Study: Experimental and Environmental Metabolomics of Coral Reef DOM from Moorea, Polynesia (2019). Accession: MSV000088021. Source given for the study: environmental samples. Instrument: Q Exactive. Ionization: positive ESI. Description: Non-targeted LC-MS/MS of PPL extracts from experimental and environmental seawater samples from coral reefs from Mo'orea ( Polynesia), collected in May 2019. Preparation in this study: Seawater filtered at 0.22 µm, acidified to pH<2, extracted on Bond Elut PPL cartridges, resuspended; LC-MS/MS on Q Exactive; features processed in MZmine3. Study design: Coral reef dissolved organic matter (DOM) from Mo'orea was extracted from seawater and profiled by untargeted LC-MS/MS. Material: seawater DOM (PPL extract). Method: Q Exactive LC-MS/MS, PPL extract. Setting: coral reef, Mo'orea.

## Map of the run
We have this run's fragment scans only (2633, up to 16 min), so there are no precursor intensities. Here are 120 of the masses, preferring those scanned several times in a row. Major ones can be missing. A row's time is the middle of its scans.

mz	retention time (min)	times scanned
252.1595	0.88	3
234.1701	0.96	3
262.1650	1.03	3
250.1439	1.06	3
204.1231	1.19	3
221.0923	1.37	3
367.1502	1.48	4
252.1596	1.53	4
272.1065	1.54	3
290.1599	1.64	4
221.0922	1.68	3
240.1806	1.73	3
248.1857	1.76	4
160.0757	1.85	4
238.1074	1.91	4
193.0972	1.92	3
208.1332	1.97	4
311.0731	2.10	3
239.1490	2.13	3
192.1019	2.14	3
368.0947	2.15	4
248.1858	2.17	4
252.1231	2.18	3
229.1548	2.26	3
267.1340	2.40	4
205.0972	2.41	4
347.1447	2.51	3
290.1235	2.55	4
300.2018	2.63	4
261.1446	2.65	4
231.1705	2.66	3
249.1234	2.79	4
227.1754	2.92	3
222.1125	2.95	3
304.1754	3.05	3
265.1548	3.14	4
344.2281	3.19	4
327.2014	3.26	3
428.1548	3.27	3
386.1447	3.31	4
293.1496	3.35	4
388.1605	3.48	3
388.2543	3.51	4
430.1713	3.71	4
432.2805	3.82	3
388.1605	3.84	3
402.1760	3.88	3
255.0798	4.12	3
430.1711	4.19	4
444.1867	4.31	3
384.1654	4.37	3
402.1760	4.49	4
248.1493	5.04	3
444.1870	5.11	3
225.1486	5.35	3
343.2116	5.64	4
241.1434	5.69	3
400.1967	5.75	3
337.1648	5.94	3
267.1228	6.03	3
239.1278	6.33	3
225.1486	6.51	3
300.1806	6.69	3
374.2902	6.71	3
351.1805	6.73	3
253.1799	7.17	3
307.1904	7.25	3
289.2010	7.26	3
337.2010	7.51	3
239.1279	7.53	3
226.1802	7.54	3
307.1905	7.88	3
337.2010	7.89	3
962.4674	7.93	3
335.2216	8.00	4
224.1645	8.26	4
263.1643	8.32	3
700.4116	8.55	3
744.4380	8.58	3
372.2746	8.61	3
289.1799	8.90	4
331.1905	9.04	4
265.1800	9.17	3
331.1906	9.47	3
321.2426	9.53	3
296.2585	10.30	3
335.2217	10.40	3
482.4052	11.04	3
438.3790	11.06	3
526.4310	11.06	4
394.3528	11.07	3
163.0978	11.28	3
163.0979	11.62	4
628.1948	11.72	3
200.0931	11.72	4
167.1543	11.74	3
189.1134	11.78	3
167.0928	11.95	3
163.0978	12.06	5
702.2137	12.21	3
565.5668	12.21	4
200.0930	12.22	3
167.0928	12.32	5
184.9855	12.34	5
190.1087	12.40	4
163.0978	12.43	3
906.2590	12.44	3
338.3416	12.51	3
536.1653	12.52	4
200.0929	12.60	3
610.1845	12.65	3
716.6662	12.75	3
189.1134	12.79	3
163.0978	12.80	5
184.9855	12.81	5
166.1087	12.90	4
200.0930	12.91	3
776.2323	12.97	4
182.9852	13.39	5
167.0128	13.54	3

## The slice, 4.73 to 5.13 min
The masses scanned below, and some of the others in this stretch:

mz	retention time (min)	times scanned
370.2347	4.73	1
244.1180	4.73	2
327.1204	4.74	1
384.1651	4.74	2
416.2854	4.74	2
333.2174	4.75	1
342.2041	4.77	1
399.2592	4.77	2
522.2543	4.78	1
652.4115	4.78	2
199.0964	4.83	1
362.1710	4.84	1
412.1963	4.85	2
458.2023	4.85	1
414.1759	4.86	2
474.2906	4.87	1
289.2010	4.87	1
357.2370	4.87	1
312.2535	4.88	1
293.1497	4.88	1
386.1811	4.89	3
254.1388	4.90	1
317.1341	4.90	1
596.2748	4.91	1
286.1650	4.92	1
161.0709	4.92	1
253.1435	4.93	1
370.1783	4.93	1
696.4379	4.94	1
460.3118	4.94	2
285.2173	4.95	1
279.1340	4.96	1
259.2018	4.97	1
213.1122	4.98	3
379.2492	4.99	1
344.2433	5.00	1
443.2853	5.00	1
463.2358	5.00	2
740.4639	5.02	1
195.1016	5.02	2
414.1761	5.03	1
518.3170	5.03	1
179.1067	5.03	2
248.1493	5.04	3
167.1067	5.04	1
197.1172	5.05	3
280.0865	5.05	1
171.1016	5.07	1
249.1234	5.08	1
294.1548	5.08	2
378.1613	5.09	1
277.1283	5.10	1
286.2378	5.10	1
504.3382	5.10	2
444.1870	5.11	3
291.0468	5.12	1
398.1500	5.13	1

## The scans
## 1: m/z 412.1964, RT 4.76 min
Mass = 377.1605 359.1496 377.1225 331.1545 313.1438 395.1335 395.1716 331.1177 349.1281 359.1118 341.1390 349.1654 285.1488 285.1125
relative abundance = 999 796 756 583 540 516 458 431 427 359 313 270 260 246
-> Ion C20H30NO8+, likely [M+NH4]+ of C20H26O8; structure open.
Assigned peaks: 285.1125: C17H17O4+ | 285.1488: C18H21O3+ | 313.1438: C19H21O4+ | 331.1177: C18H19O6+ | 331.1545: C19H23O5+ | 341.1390: C20H21O5+ | 349.1281: C18H21O7+ | 349.1654: C19H25O6+ loss of CH5NO2 | 359.1496: C20H23O6+ loss of 2 H2O + NH3 | 377.1605: C20H25O7+ loss of H2O + NH3

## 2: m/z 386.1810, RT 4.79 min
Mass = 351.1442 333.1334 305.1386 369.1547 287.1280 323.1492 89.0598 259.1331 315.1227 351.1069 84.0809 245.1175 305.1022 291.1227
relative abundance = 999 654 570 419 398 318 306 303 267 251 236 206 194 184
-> Composition C18H28NO8+; not identified further.
Assigned peaks: 89.0598: C4H9O2+ | 245.1175: C15H17O3+ | 259.1331: C16H19O3+ | 287.1280: C17H19O4+ | 291.1227: C16H19O5+ | 305.1022: C16H17O6+ | 305.1386: C17H21O5+ | 315.1227: C18H19O5+ | 323.1492: C17H23O6+ loss of CH5NO2 | 333.1334: C18H21O6+ loss of 2 H2O + NH3 | 351.1442: C18H23O7+ loss of H2O + NH3 | 369.1547: C18H25O8+ loss of NH3

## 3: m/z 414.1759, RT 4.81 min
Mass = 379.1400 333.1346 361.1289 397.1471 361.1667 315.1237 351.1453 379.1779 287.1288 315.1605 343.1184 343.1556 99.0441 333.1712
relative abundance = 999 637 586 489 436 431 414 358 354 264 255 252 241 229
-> Ion C19H28NO9+, likely [M+NH4]+ of C19H24O9; structure open.
Assigned peaks: 99.0441: C5H7O2+ | 287.1288: C17H19O4+ | 315.1237: C18H19O5+ | 343.1184: C19H19O6+ | 361.1289: C19H21O7+ loss of 2 H2O + NH3 | 379.1400: C19H23O8+ loss of H2O + NH3

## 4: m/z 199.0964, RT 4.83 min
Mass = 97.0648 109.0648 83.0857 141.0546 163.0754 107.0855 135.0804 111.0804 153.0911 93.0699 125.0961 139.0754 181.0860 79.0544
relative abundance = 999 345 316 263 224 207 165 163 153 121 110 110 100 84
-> Composition C10H15O4+; not identified further.
Assigned peaks: 79.0544: C6H7+ | 83.0857: C6H11+ | 93.0699: C7H9+ | 97.0648: C6H9O+ | 107.0855: C8H11+ loss of C2H4O4 | 109.0648: C7H9O+ loss of C3H6O3 | 111.0804: C7H11O+ loss of C3H4O3 | 125.0961: C8H13O+ loss of C2H2O3 | 135.0804: C9H11O+ loss of CH2O2 + H2O | 139.0754: C8H11O2+ loss of C2H4O2 | 141.0546: C7H9O3+ loss of C3H6O | 153.0911: C9H13O2+ loss of CH2O2 | 163.0754: C10H11O2+ loss of 2 H2O | 181.0860: C10H13O3+ loss of H2O

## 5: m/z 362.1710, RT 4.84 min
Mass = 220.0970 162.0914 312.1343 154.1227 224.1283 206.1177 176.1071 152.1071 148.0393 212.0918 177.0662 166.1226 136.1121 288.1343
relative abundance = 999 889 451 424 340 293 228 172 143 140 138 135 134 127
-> Ranked ion formulas (unconfirmed): C18H24N3O5+ 0.84. If right, neutral C18H23N3O5, [M+H]+. Under C18H24N3O5+: fragment formulas: 312.1343 C17H18N3O3+, 288.1343 C15H18N3O3+, 224.1283 C12H18NO3+, 220.0970 C12H14NO3+, 212.0918 C10H14NO4+, 206.1177 C12H16NO2+, 177.0662 C9H9N2O2+, 176.1071 C11H14NO+, 166.1226 C10H16NO+, 162.0914 C10H12NO+, 154.1227 C9H16NO+, 152.1071 C9H14NO+, 148.0393 C8H6NO2+, 136.1121 C9H14N+.

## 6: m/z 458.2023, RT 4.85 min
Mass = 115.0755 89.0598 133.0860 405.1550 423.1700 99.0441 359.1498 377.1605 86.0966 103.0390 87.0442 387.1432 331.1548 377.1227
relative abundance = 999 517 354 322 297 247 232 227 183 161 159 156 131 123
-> Ion C21H32NO10+, likely [M+NH4]+ of C21H28O10; structure open.
Assigned peaks: 87.0442: C4H7O2+ | 89.0598: C4H9O2+ | 99.0441: C5H7O2+ | 103.0390: C4H7O3+ | 115.0755: C6H11O2+ | 133.0860: C6H13O3+ | 331.1548: C19H23O5+ | 359.1498: C20H23O6+ | 377.1227: C19H21O8+ | 377.1605: C20H25O7+ | 387.1432: C21H23O7+ | 405.1550: C21H25O8+ loss of 2 H2O + NH3

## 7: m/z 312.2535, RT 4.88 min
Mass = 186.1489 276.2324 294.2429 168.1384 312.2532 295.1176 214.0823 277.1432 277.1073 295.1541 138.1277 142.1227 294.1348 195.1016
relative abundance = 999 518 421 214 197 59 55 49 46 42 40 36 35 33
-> Ion C18H34NO3+, likely [M+H]+ of C18H33NO3; structure open.
Assigned peaks: 138.1277: C9H16N+ | 168.1384: C10H18NO+ | 186.1489: C10H20NO2+ | 276.2324: C18H30NO+ loss of 2 H2O | 294.2429: C18H32NO2+ loss of H2O | 312.2532: precursor

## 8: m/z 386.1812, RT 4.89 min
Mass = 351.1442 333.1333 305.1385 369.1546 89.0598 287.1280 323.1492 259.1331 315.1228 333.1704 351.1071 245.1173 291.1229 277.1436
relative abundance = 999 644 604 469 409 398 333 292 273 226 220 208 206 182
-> Ion C18H28NO8+, likely [M+NH4]+ of C18H24O8; structure open.
Assigned peaks: 89.0598: C4H9O2+ | 245.1173: C15H17O3+ | 259.1331: C16H19O3+ | 277.1436: C16H21O4+ | 287.1280: C17H19O4+ | 291.1229: C16H19O5+ | 305.1385: C17H21O5+ | 315.1228: C18H19O5+ | 323.1492: C17H23O6+ loss of CH5NO2 | 333.1333: C18H21O6+ loss of 2 H2O + NH3 | 351.1442: C18H23O7+ loss of H2O + NH3 | 369.1546: C18H25O8+ loss of NH3

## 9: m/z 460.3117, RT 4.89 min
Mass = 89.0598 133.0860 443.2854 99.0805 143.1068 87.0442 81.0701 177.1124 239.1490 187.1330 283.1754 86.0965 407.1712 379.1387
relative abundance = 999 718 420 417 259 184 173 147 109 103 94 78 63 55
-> Ion C20H46NO10+, likely [M+NH4]+ of C20H42O10; structure open.
Assigned peaks: 81.0701: C6H9+ | 87.0442: C4H7O2+ | 89.0598: C4H9O2+ | 99.0805: C6H11O+ | 133.0860: C6H13O3+ | 143.1068: C8H15O2+ | 177.1124: C8H17O4+ | 187.1330: C10H19O3+ | 239.1490: C10H23O6+ | 283.1754: C12H27O7+ | 443.2854: C20H43O10+ loss of NH3

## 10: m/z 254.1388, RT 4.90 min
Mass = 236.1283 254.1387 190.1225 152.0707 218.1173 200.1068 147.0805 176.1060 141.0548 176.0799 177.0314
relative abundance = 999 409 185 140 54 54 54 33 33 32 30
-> Composition C13H20NO4+; not identified further.
Assigned peaks: 147.0805: C10H11O+ | 152.0707: C8H10NO2+ | 190.1225: C12H16NO+ loss of CH2O2 + H2O | 200.1068: C13H14NO+ loss of 3 H2O | 218.1173: C13H16NO2+ loss of 2 H2O | 236.1283: C13H18NO3+ loss of H2O | 254.1387: precursor

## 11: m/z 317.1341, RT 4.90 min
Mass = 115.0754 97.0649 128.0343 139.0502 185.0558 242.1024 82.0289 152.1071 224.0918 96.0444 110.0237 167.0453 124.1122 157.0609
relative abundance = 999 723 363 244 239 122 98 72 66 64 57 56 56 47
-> Neutral losses: C2H5NO2 to 242.1024. Ranked ion formulas (unconfirmed): C13H21N2O7+ 0.60. If right, neutral C13H20N2O7, [M+H]+. Under C13H21N2O7+: peaks explained: 242.1024 C11H16NO5+, 224.0918 C11H14NO4+, 185.0558 C7H9N2O4+, 167.0453 C7H7N2O3+, 157.0609 C6H9N2O3+, 152.1071 C9H14NO+, 139.0502 C6H7N2O2+, 128.0343 C5H6NO3+, 124.1122 C8H14N+, 115.0754 C6H11O2+, 110.0237 C5H4NO2+, 97.0649 C6H9O+, 96.0444 C5H6NO+, 82.0289 C4H4NO+.

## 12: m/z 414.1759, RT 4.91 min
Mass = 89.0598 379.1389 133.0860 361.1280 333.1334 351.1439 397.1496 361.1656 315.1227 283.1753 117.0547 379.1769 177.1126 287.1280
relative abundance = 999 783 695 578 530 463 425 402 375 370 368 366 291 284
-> Ion C19H28NO9+, likely [M+NH4]+ of C19H24O9; structure open.
Assigned peaks: 89.0598: C4H9O2+ | 117.0547: C5H9O3+ | 133.0860: C6H13O3+ | 177.1126: C8H17O4+ | 287.1280: C17H19O4+ | 315.1227: C18H19O5+ | 333.1334: C18H21O6+ | 351.1439: C18H23O7+ loss of CH5NO2 | 361.1280: C19H21O7+ loss of 2 H2O + NH3 | 379.1389: C19H23O8+ loss of H2O + NH3 | 397.1496: C19H25O9+ loss of NH3

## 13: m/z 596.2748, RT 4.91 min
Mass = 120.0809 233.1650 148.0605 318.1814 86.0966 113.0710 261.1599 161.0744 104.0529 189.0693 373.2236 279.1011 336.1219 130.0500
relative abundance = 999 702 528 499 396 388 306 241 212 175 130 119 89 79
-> Ion C27H42N5O8S+, likely [M+H]+ of C27H41N5O8S; structure open. Likely class: Polypeptides.
Assigned peaks: 86.0966: C5H12N+ | 104.0529: C4H10NS+ | 113.0710: C5H9N2O+ | 120.0809: C8H10N+ | 130.0500: C5H8NO3+ | 148.0605: C5H10NO4+ | 161.0744: C6H13N2OS+ | 233.1650: C14H21N2O+ | 261.1599: C15H21N2O2+ | 318.1814: C17H24N3O3+ | 336.1219: C12H22N3O6S+ | 373.2236: C20H29N4O3+

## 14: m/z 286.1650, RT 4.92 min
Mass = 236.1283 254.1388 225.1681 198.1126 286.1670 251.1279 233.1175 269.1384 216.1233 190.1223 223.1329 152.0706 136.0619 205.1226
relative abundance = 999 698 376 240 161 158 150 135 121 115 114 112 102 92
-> Ion C14H24NO5+, likely [M+H]+ of C14H23NO5; structure open.
Assigned peaks: 152.0706: C8H10NO2+ | 190.1223: C12H16NO+ | 198.1126: C10H16NO3+ loss of C4H8O2 | 205.1226: C13H17O2+ | 216.1233: C10H18NO4+ loss of C4H6O | 223.1329: C13H19O3+ loss of CH5NO2 | 233.1175: C14H17O3+ loss of 2 H2O + NH3 | 236.1283: C13H18NO3+ | 251.1279: C14H19O4+ loss of H2O + NH3 | 254.1388: C13H20NO4+ loss of CH4O | 269.1384: C14H21O5+ loss of NH3 | 286.1670: precursor

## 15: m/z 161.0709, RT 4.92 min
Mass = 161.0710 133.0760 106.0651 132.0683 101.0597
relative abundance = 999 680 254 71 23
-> Ion C9H9N2O+, likely [M+H]+ of C9H8N2O; structure open.
Ranked candidates for C9H8N2O [M+H]+: N-(1H-indol-3-yl)formamide, O=CNc1c[nH]c2ccccc12: 20% | 4-(1,3-oxazol-5-yl)aniline, Nc1ccc(-c2cnco2)cc1: 4% | not listed: 76%
Assigned peaks: 106.0651: C7H8N+ loss of C2HNO | 132.0683: C8H8N2+• | 133.0760: C8H9N2+ loss of CO | 161.0710: precursor

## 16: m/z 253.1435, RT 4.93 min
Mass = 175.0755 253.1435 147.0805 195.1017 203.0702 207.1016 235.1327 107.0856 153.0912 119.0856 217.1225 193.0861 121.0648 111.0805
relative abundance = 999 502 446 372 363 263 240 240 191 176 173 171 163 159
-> Ion C14H21O4+, likely [M+H]+ of C14H20O4; structure open.
Assigned peaks: 107.0856: C8H11+ | 111.0805: C7H11O+ | 119.0856: C9H11+ | 121.0648: C8H9O+ | 147.0805: C10H11O+ | 153.0912: C9H13O2+ | 175.0755: C11H11O2+ | 193.0861: C11H13O3+ loss of C3H8O | 195.1017: C11H15O3+ loss of C3H6O | 207.1016: C12H15O3+ loss of C2H6O | 217.1225: C14H17O2+ loss of 2 H2O | 235.1327: C14H19O3+ loss of H2O | 253.1435: precursor

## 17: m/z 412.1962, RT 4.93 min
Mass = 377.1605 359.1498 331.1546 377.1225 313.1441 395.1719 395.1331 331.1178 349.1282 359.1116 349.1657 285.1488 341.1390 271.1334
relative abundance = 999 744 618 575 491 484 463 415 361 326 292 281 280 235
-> Ion C20H30NO8+, likely [M+NH4]+ of C20H26O8; structure open.
Assigned peaks: 271.1334: C17H19O3+ | 285.1488: C18H21O3+ | 313.1441: C19H21O4+ | 331.1178: C18H19O6+ | 331.1546: C19H23O5+ | 341.1390: C20H21O5+ | 349.1282: C18H21O7+ | 349.1657: C19H25O6+ loss of CH5NO2 | 359.1498: C20H23O6+ loss of 2 H2O + NH3 | 377.1605: C20H25O7+ loss of H2O + NH3

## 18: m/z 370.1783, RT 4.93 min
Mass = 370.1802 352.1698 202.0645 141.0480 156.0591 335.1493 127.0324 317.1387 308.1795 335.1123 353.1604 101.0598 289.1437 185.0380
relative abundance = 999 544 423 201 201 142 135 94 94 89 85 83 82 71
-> Small ions: 101.0598 C5H9O2+.

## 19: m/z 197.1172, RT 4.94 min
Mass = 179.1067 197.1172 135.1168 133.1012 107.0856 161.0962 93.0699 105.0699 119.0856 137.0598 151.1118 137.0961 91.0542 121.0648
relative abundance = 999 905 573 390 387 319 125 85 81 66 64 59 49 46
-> [M+H]+ of Loliolide (C11H16O3); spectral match. CC1(C)CC(O)CC2(C)OC(=O)C=C12 Regioisomers cannot be ruled out by MS2. Belongs to Organoheterocyclic compounds / Benzofurans.
Assigned peaks: 91.0542: C7H7+ | 93.0699: C7H9+ | 105.0699: C8H9+ loss of C3H8O3 | 107.0856: C8H11+ loss of C3H6O3 | 119.0856: C9H11+ loss of C2H6O3 | 121.0648: C8H9O+ loss of C3H8O2 | 133.1012: C10H13+ loss of CH2O2 + H2O | 135.1168: C10H15+ loss of CH2O3 | 137.0598: C8H9O2+ loss of C3H8O | 137.0961: C9H13O+ loss of C2H4O2 | 151.1118: C10H15O+ loss of CH2O2 | 161.0962: C11H13O+ loss of 2 H2O | 179.1067: C11H15O2+ loss of H2O | 197.1172: precursor

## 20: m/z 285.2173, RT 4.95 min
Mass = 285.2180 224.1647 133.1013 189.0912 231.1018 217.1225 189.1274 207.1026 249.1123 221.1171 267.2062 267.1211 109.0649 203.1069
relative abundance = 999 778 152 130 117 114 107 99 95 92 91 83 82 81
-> Tentative composition C15H29N2O3+. The call may need more than this one scan.
Assigned peaks: 109.0649: C7H9O+ | 133.1013: C10H13+ | 189.1274: C13H17O+ | 224.1647: C13H22NO2+ loss of C2H7NO | 267.2062: C15H27N2O2+ loss of H2O | 285.2180: precursor

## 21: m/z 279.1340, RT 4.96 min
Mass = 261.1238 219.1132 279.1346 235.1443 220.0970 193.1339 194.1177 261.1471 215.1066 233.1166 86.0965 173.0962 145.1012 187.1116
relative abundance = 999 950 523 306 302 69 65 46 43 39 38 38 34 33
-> Ion C14H19N2O4+, likely [M+H]+ of C14H18N2O4; structure open.
Assigned peaks: 193.1339: C11H17N2O+ loss of C3H2O3 | 194.1177: C11H16NO2+ loss of C3H3NO2 | 219.1132: C12H15N2O2+ loss of C2H4O2 | 220.0970: C12H14NO3+ loss of C2H5NO | 235.1443: C13H19N2O2+ loss of CO2 | 261.1238: C14H17N2O3+ loss of H2O | 279.1346: precursor

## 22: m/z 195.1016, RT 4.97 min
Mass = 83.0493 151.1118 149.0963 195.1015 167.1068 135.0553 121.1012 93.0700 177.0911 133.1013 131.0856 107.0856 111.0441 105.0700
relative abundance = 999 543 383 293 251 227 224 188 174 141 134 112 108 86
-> Composition C11H15O3+; not identified further.
Assigned peaks: 83.0493: C5H7O+ | 93.0700: C7H9+ | 105.0700: C8H9+ loss of C3H6O3 | 107.0856: C8H11+ loss of C3H4O3 | 111.0441: C6H7O2+ loss of C5H8O | 121.1012: C9H13+ loss of C2H2O3 | 131.0856: C10H11+ loss of CH2O2 + H2O | 133.1013: C10H13+ loss of CH2O3 | 149.0963: C10H13O+ loss of CH2O2 | 151.1118: C10H15O+ loss of CO2 | 167.1068: C10H15O2+ loss of CO | 177.0911: C11H13O2+ loss of H2O | 195.1015: precursor

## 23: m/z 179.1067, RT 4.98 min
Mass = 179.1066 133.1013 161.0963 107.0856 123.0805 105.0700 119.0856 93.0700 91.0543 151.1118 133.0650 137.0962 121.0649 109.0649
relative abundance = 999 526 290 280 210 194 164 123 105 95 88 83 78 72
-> Composition C11H15O2+; not identified further.
Assigned peaks: 91.0543: C7H7+ loss of C4H8O2 | 93.0700: C7H9+ loss of C4H6O2 | 105.0700: C8H9+ loss of C3H6O2 | 107.0856: C8H11+ loss of C3H4O2 | 109.0649: C7H9O+ loss of C4H6O | 119.0856: C9H11+ loss of C2H4O2 | 121.0649: C8H9O+ loss of C3H6O | 123.0805: C8H11O+ loss of C3H4O | 133.0650: C9H9O+ loss of C2H6O | 133.1013: C10H13+ loss of CH2O2 | 137.0962: C9H13O+ loss of C2H2O | 151.1118: C10H15O+ loss of CO | 161.0963: C11H13O+ loss of H2O | 179.1066: precursor

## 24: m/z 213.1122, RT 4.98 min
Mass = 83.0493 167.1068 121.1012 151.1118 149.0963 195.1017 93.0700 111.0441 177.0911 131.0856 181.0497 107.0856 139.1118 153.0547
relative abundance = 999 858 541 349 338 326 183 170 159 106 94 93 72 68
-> Composition C11H17O4+; not identified further.
Assigned peaks: 83.0493: C5H7O+ | 93.0700: C7H9+ | 107.0856: C8H11+ | 111.0441: C6H7O2+ | 121.1012: C9H13+ loss of C2H4O4 | 131.0856: C10H11+ | 139.1118: C9H15O+ loss of C2H2O3 | 149.0963: C10H13O+ loss of CH2O2 + H2O | 151.1118: C10H15O+ loss of CH2O3 | 153.0547: C8H9O3+ loss of C3H8O | 167.1068: C10H15O2+ loss of CH2O2 | 177.0911: C11H13O2+ loss of 2 H2O | 195.1017: C11H15O3+ loss of H2O

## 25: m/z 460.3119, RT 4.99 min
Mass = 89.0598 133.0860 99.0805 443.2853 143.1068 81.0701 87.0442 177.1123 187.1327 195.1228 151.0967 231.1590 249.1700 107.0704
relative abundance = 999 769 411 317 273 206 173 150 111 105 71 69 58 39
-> Ion C20H46NO10+, likely [M+NH4]+ of C20H42O10; structure open. Likely class: Organooxygen compounds.
Assigned peaks: 81.0701: C6H9+ | 87.0442: C4H7O2+ | 89.0598: C4H9O2+ | 99.0805: C6H11O+ | 133.0860: C6H13O3+ | 143.1068: C8H15O2+ | 151.0967: C6H15O4+ | 177.1123: C8H17O4+ | 187.1327: C10H19O3+ | 195.1228: C8H19O5+ | 231.1590: C12H23O4+ | 249.1700: C12H25O5+ | 443.2853: C20H43O10+ loss of NH3

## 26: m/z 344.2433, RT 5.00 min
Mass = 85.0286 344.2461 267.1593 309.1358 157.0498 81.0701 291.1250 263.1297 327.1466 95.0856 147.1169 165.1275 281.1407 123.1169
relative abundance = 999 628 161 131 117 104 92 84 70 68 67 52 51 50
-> [M+H]+ of CAR 11:1;O, C18H33NO5 (rule-based lipid annotation).
Assigned peaks: 81.0701: C6H9+ | 85.0286: C4H5O2+ | 95.0856: C7H11+ | 123.1169: C9H15+ | 147.1169: C11H15+ | 157.0498: C7H9O4+ | 165.1275: C11H17O+ | 267.1593: C15H23O4+ | 344.2461: precursor

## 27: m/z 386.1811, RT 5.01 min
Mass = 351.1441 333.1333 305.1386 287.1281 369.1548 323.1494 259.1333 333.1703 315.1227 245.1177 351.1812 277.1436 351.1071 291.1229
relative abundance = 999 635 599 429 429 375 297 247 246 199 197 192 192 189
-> Ion C18H28NO8+, likely [M+NH4]+ of C18H24O8; structure open.
Assigned peaks: 245.1177: C15H17O3+ | 259.1333: C16H19O3+ | 277.1436: C16H21O4+ | 287.1281: C17H19O4+ | 291.1229: C16H19O5+ | 305.1386: C17H21O5+ | 315.1227: C18H19O5+ | 323.1494: C17H23O6+ loss of CH5NO2 | 333.1333: C18H21O6+ loss of 2 H2O + NH3 | 351.1441: C18H23O7+ loss of H2O + NH3 | 369.1548: C18H25O8+ loss of NH3

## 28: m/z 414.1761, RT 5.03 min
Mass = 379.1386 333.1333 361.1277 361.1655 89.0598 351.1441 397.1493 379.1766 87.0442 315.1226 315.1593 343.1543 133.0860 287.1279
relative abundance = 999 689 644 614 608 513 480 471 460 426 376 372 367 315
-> Ion C19H28NO9+, likely [M+NH4]+ of C19H24O9; structure open.
Assigned peaks: 87.0442: C4H7O2+ | 89.0598: C4H9O2+ | 133.0860: C6H13O3+ | 287.1279: C17H19O4+ | 315.1226: C18H19O5+ | 333.1333: C18H21O6+ | 351.1441: C18H23O7+ loss of CH5NO2 | 361.1277: C19H21O7+ loss of 2 H2O + NH3 | 379.1386: C19H23O8+ loss of H2O + NH3 | 397.1493: C19H25O9+ loss of NH3

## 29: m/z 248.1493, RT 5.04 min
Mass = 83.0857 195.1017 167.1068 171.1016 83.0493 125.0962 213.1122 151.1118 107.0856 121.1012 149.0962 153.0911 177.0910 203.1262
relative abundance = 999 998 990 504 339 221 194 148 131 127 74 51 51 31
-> Ion C11H22NO5+, likely [M+NH4]+ of C11H18O5; structure open.
Assigned peaks: 83.0493: C5H7O+ | 83.0857: C6H11+ | 107.0856: C8H11+ | 121.1012: C9H13+ | 125.0962: C8H13O+ | 149.0962: C10H13O+ | 151.1118: C10H15O+ | 153.0911: C9H13O2+ | 167.1068: C10H15O2+ | 171.1016: C9H15O3+ loss of C2H7NO2 | 177.0910: C11H13O2+ | 195.1017: C11H15O3+ loss of 2 H2O + NH3 | 213.1122: C11H17O4+ loss of H2O + NH3

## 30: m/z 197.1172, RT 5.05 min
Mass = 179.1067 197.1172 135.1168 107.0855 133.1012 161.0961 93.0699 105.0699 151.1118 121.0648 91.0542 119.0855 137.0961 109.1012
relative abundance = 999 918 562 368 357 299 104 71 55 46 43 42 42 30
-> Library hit: Loliolide; C11H16O3; [M+H]+; CC1(C)CC(O)CC2(C)OC(=O)C=C12. Belongs to Organoheterocyclic compounds > Benzofurans.
Assigned peaks: 91.0542: C7H7+ | 93.0699: C7H9+ | 105.0699: C8H9+ loss of C3H8O3 | 107.0855: C8H11+ loss of C3H6O3 | 109.1012: C8H13+ loss of C3H4O3 | 119.0855: C9H11+ loss of C2H6O3 | 121.0648: C8H9O+ loss of C3H8O2 | 133.1012: C10H13+ loss of CH2O2 + H2O | 135.1168: C10H15+ loss of CH2O3 | 137.0961: C9H13O+ loss of C2H4O2 | 151.1118: C10H15O+ loss of CH2O2 | 161.0961: C11H13O+ loss of 2 H2O | 179.1067: C11H15O2+ loss of H2O | 197.1172: precursor

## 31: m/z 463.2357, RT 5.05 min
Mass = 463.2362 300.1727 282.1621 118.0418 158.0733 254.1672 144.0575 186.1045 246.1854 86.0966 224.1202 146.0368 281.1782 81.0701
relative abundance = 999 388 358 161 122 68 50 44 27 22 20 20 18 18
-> Ranked ion formulas (unconfirmed): C24H36N2O5P+ 0.65. If right, neutral C24H35N2O5P, [M+H]+. Under C24H36N2O5P+: assigned ions: 300.1727 C15H27NO3P+, 246.1854 C16H24NO+, 86.0966 C5H12N+, 81.0701 C6H9+.

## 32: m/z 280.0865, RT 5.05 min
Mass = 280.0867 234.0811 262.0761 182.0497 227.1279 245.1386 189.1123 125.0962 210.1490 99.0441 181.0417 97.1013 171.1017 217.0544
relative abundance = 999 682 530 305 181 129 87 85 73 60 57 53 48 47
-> Ion C11H14N5O2S+, likely [M+H]+ of C11H13N5O2S; structure open. Likely class: Imidazopyrimidines.
Ranked candidates for C11H13N5O2S [M+H]+: CSc1nc(NCC=C(C)C(=O)O)c2[nH]cnc2n1 (in silico): 22% | not listed: 78%
Assigned peaks: 99.0441: C5H7O2+ | 125.0962: C8H13O+ | 182.0497: C6H8N5S+ loss of C5H6O2 | 217.0544: C10H9N4S+ loss of CH5NO2 | 234.0811: C10H12N5S+ loss of CH2O2 | 262.0761: C11H12N5OS+ loss of H2O | 280.0867: precursor

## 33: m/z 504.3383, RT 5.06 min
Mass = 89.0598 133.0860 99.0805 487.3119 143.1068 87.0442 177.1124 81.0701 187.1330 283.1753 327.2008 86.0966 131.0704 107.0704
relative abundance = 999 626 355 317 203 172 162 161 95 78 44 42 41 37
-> Ion C22H50NO11+, likely [M+NH4]+ of C22H46O11; structure open. Likely class: Organooxygen compounds.
Assigned peaks: 81.0701: C6H9+ | 87.0442: C4H7O2+ | 89.0598: C4H9O2+ | 99.0805: C6H11O+ | 131.0704: C6H11O3+ | 133.0860: C6H13O3+ | 143.1068: C8H15O2+ | 177.1124: C8H17O4+ | 187.1330: C10H19O3+ | 283.1753: C12H27O7+ | 327.2008: C14H31O8+ | 487.3119: C22H47O11+ loss of NH3

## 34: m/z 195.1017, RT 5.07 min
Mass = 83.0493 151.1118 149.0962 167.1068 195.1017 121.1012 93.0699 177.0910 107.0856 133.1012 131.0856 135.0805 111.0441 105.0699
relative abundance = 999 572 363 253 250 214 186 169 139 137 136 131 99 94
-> Comes out with scan 29, and together they fit one molecule, C11H18O5, as [M+NH4]+ there and [M+H-2H2O]+ here. That would make the ion C11H15O3+.
Assigned peaks: 83.0493: C5H7O+ | 93.0699: C7H9+ | 105.0699: C8H9+ loss of C3H6O3 | 107.0856: C8H11+ loss of C3H4O3 | 111.0441: C6H7O2+ loss of C5H8O | 121.1012: C9H13+ loss of C2H2O3 | 131.0856: C10H11+ loss of CH2O2 + H2O | 133.1012: C10H13+ loss of CH2O3 | 135.0805: C9H11O+ loss of C2H4O2 | 149.0962: C10H13O+ loss of CH2O2 | 151.1118: C10H15O+ loss of CO2 | 167.1068: C10H15O2+ loss of CO | 177.0910: C11H13O2+ loss of H2O | 195.1017: precursor

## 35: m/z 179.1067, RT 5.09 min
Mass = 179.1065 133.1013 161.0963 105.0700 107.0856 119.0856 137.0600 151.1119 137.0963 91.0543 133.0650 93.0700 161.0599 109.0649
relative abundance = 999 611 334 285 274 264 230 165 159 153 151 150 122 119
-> Composition C11H15O2+; not identified further.
Assigned peaks: 91.0543: C7H7+ loss of C4H8O2 | 93.0700: C7H9+ loss of C4H6O2 | 105.0700: C8H9+ loss of C3H6O2 | 107.0856: C8H11+ loss of C3H4O2 | 109.0649: C7H9O+ loss of C4H6O | 119.0856: C9H11+ loss of C2H4O2 | 133.0650: C9H9O+ loss of C2H6O | 133.1013: C10H13+ loss of CH2O2 | 137.0600: C8H9O2+ loss of C3H6 | 137.0963: C9H13O+ loss of C2H2O | 151.1119: C10H15O+ loss of CO | 161.0963: C11H13O+ loss of H2O | 179.1065: precursor

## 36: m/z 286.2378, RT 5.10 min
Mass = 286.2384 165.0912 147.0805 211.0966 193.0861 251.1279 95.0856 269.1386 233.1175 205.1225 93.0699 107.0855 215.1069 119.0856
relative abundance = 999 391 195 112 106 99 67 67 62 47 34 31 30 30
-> Small ions: 95.0856 C7H11+.

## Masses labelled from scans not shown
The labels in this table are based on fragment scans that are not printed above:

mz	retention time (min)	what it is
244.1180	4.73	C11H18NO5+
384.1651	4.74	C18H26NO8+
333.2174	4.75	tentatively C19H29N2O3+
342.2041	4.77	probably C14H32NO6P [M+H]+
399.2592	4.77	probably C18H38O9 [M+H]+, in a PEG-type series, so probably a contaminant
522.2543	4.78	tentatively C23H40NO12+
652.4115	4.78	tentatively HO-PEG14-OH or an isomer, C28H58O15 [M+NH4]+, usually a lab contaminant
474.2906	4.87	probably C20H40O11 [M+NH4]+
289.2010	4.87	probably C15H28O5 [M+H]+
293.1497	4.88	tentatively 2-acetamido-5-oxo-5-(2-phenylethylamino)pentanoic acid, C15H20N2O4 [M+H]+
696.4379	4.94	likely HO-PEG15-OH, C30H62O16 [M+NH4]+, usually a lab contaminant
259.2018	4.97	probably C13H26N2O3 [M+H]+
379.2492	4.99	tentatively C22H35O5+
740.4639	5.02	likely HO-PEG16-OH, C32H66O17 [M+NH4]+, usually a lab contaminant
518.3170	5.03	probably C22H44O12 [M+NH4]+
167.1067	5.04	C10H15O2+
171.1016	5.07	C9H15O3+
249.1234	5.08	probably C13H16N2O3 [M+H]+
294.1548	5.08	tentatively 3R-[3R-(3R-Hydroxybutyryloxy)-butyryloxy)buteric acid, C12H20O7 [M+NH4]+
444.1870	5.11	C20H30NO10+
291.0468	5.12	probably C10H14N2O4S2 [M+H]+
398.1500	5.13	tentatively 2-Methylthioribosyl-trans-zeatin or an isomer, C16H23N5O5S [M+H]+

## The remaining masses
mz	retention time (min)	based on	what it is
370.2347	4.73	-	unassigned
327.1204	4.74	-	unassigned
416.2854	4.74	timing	probably [M+NH4]+ of the molecule that gives 399.2592 (C18H38O9), in a PEG-type series, so probably a contaminant
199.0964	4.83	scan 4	C10H15O4+
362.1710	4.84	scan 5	unassigned
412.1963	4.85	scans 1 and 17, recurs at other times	probably C20H26O8 [M+NH4]+ (perhaps background, or a peak's tail)
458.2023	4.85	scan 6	probably C21H28O10 [M+NH4]+
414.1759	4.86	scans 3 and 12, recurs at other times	probably C19H24O9 [M+NH4]+ (perhaps background, or a peak's tail)
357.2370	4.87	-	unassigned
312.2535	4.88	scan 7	probably C18H33NO3 [M+H]+
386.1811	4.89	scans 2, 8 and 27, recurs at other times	probably C18H24O8 [M+NH4]+ (perhaps background, or a peak's tail)
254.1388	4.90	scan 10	C13H20NO4+
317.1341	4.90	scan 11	unassigned
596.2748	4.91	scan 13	probably C27H41N5O8S [M+H]+
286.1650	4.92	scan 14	probably C14H23NO5 [M+H]+
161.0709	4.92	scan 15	probably C9H8N2O [M+H]+
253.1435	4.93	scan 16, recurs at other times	probably C14H20O4 [M+H]+ (perhaps background, or a peak's tail)
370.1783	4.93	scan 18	unassigned
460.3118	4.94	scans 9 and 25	probably C20H42O10 [M+NH4]+, in a PEG-type series, so probably a contaminant
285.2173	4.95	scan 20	tentatively C15H29N2O3+
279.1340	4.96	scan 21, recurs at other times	probably C14H18N2O4 [M+H]+ (perhaps background, or a peak's tail)
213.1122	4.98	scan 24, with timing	probably [M+H-H2O]+ of the molecule that gives 248.1493 (C11H18O5)
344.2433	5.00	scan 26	CAR 11:1;O, C18H33NO5 [M+H]+
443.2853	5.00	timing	probably [M+H]+ of the molecule that gives 460.3118 (C20H42O10), in a PEG-type series, so probably a contaminant
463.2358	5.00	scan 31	unassigned
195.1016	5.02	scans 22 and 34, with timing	probably [M+H-2H2O]+ of the molecule that gives 248.1493 (C11H18O5)
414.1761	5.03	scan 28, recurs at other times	probably C19H24O9 [M+NH4]+ (perhaps background, or a peak's tail)
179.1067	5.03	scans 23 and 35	C11H15O2+
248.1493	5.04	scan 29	probably C11H18O5 [M+NH4]+
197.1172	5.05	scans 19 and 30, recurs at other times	putatively Loliolide, C11H16O3 [M+H]+ (perhaps background, or a peak's tail)
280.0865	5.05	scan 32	probably C11H13N5O2S [M+H]+
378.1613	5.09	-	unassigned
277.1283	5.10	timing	probably [M+H]+ of the molecule that gives 294.1548 (C12H20O7)
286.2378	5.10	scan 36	unassigned
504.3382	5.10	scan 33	probably C22H46O11 [M+NH4]+, in a PEG-type series, so probably a contaminant

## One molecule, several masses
- At 4.77 min, 2 masses probably come from one molecule, C18H38O9, in a PEG-type series, so probably a contaminant: 399.2592 [M+H]+ and 416.2854 [M+NH4]+.
- At 4.94 min, 2 masses probably come from one molecule, C20H42O10, in a PEG-type series, so probably a contaminant: 460.3118 [M+NH4]+ and 443.2853 [M+H]+.
- At 5.04 min, 3 masses probably come from one molecule, C11H18O5: 248.1493 [M+NH4]+, 213.1122 [M+H-H2O]+ and 195.1016 [M+H-2H2O]+.
- At 5.08 min, 2 masses probably come from one molecule, tentatively 3R-[3R-(3R-Hydroxybutyryloxy)-butyryloxy)buteric acid (C12H20O7): 294.1548 [M+NH4]+ and 277.1283 [M+H]+.